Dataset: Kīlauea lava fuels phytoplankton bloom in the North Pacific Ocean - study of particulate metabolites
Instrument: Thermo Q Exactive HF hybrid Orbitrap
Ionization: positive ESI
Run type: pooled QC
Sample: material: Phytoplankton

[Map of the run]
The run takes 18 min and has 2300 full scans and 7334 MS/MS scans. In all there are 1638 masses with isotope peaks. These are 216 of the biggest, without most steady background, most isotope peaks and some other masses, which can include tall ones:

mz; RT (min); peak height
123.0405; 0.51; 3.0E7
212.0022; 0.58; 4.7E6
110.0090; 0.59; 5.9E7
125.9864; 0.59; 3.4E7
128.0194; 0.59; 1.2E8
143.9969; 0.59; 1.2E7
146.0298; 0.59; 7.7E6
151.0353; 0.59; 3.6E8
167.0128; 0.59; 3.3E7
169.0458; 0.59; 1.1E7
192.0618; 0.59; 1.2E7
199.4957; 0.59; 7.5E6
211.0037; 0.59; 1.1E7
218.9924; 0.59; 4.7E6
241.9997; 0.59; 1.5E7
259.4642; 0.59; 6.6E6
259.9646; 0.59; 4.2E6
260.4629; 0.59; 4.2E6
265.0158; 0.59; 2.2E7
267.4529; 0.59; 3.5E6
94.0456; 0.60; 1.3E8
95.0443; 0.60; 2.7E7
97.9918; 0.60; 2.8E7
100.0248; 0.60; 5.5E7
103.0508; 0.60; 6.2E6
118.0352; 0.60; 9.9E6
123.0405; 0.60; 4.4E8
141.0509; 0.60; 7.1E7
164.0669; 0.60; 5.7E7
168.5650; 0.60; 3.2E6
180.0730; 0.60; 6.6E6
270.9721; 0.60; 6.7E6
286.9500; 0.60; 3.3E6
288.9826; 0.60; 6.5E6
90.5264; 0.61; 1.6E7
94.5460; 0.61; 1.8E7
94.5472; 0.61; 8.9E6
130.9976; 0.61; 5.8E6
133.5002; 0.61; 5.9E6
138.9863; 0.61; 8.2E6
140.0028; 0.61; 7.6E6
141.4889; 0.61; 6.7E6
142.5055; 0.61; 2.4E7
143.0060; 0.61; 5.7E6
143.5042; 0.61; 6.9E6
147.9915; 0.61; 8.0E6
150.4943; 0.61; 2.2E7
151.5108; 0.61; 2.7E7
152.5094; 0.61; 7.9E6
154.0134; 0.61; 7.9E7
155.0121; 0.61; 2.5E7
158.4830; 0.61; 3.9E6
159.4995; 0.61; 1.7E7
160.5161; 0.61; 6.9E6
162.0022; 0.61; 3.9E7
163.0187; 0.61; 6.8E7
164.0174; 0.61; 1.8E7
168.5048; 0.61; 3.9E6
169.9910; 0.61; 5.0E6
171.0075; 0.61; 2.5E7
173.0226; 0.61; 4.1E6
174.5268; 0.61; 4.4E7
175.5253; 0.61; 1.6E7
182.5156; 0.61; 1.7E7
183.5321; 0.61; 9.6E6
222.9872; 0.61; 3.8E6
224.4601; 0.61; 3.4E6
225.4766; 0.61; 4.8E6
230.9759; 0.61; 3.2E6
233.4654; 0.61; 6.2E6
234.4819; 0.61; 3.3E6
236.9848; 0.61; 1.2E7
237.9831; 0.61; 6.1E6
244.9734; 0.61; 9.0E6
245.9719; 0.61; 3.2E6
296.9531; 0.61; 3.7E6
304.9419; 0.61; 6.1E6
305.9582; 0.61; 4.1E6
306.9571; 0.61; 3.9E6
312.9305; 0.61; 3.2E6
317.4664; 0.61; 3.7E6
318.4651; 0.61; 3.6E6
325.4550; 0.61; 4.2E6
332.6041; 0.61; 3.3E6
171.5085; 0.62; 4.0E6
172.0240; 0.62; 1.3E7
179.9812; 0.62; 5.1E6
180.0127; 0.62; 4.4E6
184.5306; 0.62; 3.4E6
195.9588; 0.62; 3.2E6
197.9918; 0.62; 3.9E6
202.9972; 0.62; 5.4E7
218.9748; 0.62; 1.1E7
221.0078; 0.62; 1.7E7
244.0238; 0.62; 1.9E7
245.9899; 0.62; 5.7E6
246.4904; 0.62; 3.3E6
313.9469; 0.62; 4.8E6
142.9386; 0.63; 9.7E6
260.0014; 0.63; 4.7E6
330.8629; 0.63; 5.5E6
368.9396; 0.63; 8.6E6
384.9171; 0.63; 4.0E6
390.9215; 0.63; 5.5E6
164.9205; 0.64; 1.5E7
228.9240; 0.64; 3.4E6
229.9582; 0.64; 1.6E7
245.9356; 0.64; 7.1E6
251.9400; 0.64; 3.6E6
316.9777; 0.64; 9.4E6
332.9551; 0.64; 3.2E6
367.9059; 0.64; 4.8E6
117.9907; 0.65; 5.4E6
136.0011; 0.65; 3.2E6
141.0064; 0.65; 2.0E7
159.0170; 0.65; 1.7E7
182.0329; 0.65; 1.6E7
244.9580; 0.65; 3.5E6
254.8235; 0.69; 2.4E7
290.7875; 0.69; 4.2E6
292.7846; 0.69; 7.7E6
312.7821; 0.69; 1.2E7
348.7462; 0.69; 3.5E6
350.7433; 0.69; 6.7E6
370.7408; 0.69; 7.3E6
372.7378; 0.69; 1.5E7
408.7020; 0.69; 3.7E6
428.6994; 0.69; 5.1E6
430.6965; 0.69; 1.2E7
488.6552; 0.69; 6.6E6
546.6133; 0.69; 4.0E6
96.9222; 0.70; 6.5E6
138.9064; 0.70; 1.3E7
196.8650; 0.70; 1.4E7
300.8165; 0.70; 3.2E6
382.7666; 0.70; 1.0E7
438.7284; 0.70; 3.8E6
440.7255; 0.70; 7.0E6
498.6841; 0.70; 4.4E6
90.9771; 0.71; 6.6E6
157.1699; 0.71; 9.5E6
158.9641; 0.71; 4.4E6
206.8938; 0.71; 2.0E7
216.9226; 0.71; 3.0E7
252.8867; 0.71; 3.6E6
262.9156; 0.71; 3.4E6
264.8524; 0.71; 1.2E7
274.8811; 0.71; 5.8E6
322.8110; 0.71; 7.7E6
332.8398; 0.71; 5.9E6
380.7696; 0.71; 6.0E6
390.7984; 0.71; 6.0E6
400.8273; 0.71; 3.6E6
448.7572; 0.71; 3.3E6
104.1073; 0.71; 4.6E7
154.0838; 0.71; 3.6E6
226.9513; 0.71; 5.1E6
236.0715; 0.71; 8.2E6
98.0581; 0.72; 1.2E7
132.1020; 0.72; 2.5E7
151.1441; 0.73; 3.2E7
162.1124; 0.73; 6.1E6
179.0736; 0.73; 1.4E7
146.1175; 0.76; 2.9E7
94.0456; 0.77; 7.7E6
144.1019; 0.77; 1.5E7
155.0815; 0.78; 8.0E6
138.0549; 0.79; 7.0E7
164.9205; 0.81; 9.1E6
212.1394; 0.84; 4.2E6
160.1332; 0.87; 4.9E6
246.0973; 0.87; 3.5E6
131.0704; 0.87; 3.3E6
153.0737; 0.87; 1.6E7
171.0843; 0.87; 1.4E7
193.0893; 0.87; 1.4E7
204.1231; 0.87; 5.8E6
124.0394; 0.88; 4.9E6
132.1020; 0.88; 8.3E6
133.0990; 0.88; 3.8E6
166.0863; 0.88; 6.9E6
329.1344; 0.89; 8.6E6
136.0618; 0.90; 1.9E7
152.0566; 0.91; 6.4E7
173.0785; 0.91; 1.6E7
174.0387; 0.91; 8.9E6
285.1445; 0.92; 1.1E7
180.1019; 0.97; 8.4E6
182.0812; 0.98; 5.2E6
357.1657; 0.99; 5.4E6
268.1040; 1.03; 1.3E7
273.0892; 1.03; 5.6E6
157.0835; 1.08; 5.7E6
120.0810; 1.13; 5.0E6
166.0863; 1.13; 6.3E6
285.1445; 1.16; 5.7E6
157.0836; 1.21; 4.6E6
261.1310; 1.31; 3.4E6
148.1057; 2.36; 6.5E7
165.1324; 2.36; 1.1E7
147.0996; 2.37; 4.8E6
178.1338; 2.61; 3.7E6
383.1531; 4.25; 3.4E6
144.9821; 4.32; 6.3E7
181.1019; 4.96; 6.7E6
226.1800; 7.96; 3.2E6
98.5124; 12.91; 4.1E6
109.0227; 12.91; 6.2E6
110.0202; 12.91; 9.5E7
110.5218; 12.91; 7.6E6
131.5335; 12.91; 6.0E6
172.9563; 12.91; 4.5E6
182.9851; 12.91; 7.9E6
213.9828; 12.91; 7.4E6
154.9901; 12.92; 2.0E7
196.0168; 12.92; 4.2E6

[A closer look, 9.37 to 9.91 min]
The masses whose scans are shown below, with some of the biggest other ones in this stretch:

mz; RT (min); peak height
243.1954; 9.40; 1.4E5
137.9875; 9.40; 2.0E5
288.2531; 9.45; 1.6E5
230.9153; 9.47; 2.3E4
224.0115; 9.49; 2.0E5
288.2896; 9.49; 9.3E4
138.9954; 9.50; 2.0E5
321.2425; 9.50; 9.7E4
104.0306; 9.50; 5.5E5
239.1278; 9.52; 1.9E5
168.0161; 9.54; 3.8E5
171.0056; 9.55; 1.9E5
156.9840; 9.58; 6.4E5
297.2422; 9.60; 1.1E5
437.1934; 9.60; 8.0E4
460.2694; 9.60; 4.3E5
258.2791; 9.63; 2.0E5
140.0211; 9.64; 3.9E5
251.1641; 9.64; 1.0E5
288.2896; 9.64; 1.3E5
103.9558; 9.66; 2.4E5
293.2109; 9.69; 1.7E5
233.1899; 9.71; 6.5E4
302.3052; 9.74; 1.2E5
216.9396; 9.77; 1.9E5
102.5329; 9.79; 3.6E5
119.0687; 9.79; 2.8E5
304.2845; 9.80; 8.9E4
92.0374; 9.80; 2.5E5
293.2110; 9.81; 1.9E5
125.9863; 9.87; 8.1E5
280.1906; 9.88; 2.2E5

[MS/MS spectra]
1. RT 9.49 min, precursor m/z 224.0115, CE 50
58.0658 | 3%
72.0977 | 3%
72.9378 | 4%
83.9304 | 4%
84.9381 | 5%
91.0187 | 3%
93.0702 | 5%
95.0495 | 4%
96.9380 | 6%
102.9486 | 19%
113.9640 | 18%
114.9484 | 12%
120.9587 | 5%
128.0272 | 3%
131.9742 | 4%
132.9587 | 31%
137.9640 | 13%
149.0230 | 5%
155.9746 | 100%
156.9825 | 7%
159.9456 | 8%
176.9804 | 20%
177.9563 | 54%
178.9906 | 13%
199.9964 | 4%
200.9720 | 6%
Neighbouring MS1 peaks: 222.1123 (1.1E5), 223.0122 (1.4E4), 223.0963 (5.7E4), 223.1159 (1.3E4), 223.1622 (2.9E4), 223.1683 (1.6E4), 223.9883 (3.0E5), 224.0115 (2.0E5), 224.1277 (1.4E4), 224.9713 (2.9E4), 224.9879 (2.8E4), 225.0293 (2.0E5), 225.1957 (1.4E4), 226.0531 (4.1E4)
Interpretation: Likely inorganic or metal-containing ion. The spectrum may be mixed.

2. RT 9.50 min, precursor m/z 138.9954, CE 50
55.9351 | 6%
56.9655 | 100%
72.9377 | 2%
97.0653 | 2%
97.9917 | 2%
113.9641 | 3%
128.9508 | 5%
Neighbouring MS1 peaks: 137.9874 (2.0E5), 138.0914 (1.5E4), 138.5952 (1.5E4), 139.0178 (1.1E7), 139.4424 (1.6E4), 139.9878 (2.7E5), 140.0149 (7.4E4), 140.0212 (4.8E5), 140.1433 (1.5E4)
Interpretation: Likely inorganic or metal-containing ion. The spectrum may be mixed.

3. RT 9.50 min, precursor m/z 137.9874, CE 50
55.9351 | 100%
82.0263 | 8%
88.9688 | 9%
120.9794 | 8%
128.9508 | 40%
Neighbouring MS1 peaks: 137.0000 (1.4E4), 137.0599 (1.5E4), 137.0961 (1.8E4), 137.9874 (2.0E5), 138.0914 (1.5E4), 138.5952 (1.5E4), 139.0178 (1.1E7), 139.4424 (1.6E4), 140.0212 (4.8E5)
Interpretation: Likely inorganic or metal-containing ion.

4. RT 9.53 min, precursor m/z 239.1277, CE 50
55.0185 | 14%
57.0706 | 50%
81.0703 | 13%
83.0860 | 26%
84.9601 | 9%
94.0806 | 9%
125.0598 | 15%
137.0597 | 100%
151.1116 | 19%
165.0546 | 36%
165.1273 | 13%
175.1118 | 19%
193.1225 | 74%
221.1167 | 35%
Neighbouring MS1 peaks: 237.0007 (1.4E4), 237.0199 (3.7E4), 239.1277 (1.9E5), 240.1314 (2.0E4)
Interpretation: Likely formula C13H18O4 ([M+H]+, ion C13H19O4+).
Fragment ions: 193.1225: C12H17O2+ (loss of CH2O2); 175.1118: C12H15O+ (loss of CH2O2 + H2O); 165.1273: C11H17O+ (loss of C2H2O3); 165.0546: C9H9O3+ (loss of C4H10O); 151.1116: C10H15O+ (loss of C3H4O3); 137.0597: C8H9O2+; 125.0598: C7H9O2+; 83.0860: C6H11+; 81.0703: C6H9+; 57.0706: C4H9+; 55.0185: C3H3O+

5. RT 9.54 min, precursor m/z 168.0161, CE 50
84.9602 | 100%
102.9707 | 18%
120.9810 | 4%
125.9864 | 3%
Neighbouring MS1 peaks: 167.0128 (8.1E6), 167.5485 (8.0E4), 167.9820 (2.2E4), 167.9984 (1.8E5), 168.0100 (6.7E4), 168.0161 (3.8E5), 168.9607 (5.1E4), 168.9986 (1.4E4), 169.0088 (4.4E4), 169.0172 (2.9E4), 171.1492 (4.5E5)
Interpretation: Likely inorganic or metal-containing ion.

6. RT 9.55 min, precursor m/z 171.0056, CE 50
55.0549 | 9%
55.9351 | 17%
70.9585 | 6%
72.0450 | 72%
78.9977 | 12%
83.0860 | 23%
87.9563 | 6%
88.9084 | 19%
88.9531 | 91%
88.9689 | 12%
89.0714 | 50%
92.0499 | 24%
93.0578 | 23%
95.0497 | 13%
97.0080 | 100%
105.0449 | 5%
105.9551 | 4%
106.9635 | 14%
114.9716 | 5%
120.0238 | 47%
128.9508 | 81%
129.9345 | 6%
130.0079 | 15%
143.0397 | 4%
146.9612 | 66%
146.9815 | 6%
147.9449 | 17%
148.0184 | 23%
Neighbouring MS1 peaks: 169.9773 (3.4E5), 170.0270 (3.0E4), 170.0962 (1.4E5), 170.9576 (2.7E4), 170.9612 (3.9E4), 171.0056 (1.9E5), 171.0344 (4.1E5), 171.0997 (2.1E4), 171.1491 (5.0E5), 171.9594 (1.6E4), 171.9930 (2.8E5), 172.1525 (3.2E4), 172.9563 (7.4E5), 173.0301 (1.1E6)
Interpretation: Best ion formula, uncertain: C8H4NaO3+. This ion alone may not settle the call. Some main peaks are unassigned, so the spectrum may be mixed. The spectrum may be mixed.

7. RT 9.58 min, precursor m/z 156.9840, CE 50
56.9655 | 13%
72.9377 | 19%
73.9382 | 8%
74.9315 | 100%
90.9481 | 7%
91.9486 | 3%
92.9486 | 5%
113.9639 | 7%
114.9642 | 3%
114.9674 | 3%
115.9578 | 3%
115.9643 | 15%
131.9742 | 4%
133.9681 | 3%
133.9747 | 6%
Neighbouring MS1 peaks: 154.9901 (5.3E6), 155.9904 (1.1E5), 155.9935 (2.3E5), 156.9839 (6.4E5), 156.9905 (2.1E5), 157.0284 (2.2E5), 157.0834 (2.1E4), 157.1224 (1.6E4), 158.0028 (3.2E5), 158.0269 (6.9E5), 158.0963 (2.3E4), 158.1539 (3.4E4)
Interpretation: Likely inorganic or metal-containing ion.

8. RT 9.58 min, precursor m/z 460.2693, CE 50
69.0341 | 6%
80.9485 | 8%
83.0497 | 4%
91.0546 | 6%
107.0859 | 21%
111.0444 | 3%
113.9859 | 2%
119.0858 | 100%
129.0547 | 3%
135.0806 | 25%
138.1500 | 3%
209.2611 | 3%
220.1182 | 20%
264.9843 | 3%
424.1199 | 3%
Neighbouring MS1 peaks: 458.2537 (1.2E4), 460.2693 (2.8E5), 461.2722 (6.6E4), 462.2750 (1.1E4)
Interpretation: Precursor ion composition C26H38NO6+; no structure assigned.
Fragment ions: 220.1182: C9H18NO5+; 135.0806: C9H11O+; 119.0858: C9H11+; 107.0859: C8H11+; 91.0546: C7H7+; 83.0497: C5H7O+; 69.0341: C4H5O+

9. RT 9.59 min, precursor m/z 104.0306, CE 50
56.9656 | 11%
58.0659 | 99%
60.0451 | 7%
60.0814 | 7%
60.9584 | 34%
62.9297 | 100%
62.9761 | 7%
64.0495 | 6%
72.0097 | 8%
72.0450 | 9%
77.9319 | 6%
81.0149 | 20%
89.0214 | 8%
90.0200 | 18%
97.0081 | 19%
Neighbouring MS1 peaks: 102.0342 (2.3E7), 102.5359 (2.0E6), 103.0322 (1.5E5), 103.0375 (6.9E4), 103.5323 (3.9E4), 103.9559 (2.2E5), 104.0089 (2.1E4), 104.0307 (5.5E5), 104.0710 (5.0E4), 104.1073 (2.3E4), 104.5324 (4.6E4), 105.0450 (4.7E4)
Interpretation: No formula scored well. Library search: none.

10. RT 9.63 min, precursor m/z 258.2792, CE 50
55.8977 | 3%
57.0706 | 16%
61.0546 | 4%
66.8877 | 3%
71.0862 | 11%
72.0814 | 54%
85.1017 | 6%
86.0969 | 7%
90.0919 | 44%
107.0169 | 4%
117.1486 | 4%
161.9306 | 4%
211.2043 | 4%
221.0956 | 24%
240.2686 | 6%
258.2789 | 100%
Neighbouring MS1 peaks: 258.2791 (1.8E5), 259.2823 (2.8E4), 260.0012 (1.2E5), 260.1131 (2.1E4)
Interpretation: Tentatively dodecyl-(2-hydroxyethyl)-dimethylazanium, CCCCCCCCCCCC[N+](C)(C)CCO or a related isomer (C16H36NO, [M]+). Likely class: Organonitrogen compounds.
Fragment ions: 258.2789: precursor; 240.2686: C16H34N+ (loss of H2O); 90.0919: C4H12NO+; 86.0969: C5H12N+; 85.1017: C6H13+; 72.0814: C4H10N+; 71.0862: C5H11+; 57.0706: C4H9+

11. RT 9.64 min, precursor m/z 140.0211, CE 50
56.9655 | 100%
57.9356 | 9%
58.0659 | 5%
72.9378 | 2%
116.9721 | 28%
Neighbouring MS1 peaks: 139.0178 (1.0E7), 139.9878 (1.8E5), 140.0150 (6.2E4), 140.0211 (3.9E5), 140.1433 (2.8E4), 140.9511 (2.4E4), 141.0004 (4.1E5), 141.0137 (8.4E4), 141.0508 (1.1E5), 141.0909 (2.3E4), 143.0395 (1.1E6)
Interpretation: Likely inorganic or metal-containing ion.

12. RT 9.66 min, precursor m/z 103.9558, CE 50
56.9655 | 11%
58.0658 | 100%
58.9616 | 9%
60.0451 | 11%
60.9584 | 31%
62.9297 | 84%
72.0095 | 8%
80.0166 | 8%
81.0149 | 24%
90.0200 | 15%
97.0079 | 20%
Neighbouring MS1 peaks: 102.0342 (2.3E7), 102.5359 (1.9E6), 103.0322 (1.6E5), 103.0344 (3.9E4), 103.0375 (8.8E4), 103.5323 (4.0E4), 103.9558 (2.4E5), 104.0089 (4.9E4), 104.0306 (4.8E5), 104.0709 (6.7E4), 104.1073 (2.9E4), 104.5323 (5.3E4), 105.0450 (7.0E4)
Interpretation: No formula scored well. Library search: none. The spectrum may be mixed.

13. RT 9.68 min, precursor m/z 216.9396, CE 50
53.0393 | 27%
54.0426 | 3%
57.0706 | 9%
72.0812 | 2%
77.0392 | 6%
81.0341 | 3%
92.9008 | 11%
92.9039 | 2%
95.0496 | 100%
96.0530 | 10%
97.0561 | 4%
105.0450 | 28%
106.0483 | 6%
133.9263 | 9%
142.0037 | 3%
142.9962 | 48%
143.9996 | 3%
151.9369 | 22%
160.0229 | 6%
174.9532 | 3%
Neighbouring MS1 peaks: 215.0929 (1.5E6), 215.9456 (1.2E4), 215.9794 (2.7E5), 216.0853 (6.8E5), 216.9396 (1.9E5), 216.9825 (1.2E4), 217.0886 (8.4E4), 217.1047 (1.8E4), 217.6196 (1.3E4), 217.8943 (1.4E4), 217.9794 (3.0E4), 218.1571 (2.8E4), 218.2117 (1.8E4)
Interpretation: No formula scored well. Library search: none.

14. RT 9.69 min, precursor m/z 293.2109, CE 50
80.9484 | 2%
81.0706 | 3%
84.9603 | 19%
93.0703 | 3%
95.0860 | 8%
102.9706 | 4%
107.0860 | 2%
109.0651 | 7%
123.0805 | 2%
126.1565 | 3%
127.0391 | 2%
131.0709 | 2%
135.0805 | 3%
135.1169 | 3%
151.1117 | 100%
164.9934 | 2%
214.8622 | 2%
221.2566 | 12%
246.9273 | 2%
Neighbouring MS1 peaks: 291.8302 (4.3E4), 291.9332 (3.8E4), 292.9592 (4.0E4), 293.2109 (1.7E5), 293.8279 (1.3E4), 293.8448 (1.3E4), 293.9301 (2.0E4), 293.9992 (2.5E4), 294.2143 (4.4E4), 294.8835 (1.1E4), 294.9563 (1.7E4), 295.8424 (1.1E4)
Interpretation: Best ion formula, uncertain: C18H29O3+.
Fragment ions: 151.1117: C10H15O+; 109.0651: C7H9O+; 95.0860: C7H11+

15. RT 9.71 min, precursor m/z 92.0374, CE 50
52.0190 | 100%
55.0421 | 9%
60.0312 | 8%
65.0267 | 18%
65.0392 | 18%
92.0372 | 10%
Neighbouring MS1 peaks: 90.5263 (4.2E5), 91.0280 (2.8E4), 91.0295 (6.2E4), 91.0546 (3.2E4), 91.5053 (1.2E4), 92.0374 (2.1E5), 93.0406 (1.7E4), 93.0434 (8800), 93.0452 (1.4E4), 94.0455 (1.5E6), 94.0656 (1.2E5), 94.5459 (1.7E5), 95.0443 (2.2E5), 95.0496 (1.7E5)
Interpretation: Neutral losses: HCN to 65.0267. No formula scored well. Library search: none.

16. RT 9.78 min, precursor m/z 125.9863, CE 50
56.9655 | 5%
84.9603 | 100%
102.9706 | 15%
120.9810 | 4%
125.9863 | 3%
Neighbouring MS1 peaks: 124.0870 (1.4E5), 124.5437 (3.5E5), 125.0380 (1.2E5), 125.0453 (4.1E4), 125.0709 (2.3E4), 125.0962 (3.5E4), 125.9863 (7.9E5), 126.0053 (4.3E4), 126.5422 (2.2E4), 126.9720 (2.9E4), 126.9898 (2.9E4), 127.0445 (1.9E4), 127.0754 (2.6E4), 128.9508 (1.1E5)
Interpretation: Reads as calcium adduct ion (CaC3H4NO2+).

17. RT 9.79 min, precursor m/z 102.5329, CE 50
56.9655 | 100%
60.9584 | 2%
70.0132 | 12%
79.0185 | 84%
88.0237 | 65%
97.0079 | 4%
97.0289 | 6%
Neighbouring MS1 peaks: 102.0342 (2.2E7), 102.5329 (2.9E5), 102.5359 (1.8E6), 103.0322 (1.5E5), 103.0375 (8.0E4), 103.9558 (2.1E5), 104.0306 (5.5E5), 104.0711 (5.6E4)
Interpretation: No formula scored well. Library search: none. The spectrum may be mixed.

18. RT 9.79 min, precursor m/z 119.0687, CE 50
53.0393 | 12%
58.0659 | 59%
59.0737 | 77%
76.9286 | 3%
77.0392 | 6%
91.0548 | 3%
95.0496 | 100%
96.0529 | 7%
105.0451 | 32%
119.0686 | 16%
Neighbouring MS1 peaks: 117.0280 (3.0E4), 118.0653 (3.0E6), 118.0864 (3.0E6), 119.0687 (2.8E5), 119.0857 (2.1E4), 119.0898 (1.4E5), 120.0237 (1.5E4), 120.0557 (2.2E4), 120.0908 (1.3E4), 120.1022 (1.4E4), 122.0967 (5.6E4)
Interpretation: Best ion formula, uncertain: C8H8N+. The selected precursor is its M+1 isotope peak.

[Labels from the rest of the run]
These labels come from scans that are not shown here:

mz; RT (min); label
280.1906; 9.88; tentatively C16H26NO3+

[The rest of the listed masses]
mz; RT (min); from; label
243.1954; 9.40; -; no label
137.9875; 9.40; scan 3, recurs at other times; probably an inorganic or metal-containing ion (perhaps background, or a peak's tail)
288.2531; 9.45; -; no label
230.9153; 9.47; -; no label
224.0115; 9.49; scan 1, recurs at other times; probably an inorganic or metal-containing ion (perhaps background, or a peak's tail)
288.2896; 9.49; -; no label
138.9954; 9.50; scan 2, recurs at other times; probably an inorganic or metal-containing ion (perhaps background, or a peak's tail)
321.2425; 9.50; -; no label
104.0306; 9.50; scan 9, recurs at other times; no label (perhaps background, or a peak's tail)
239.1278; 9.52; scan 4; probably C13H18O4 [M+H]+
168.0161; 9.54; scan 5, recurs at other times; probably an inorganic or metal-containing ion (perhaps background, or a peak's tail)
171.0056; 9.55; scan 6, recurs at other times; tentatively C8H4NaO3+ (the spectrum may be mixed) (perhaps background, or a peak's tail)
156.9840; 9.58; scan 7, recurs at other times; probably an inorganic or metal-containing ion (perhaps background, or a peak's tail)
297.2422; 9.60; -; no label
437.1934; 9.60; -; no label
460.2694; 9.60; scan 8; C26H38NO6+
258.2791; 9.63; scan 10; tentatively dodecyl-(2-hydroxyethyl)-dimethylazanium or an isomer, C16H36NO [M]+, usually a lab contaminant
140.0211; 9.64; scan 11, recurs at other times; probably an inorganic or metal-containing ion (perhaps background, or a peak's tail)
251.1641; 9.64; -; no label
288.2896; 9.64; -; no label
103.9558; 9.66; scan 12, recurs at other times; no label (perhaps background, or a peak's tail)
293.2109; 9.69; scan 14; tentatively C18H29O3+
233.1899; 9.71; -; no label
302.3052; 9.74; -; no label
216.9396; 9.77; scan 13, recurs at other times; no label (perhaps background, or a peak's tail)
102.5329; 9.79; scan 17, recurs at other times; no label (perhaps background, or a peak's tail)
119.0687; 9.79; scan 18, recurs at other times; perhaps an isotope peak of C8H8N+ (perhaps background, or a peak's tail)
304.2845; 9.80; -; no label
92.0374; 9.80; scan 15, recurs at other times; no label (perhaps background, or a peak's tail)
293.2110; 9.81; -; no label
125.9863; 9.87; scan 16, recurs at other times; probably a calcium adduct ion (perhaps background, or a peak's tail)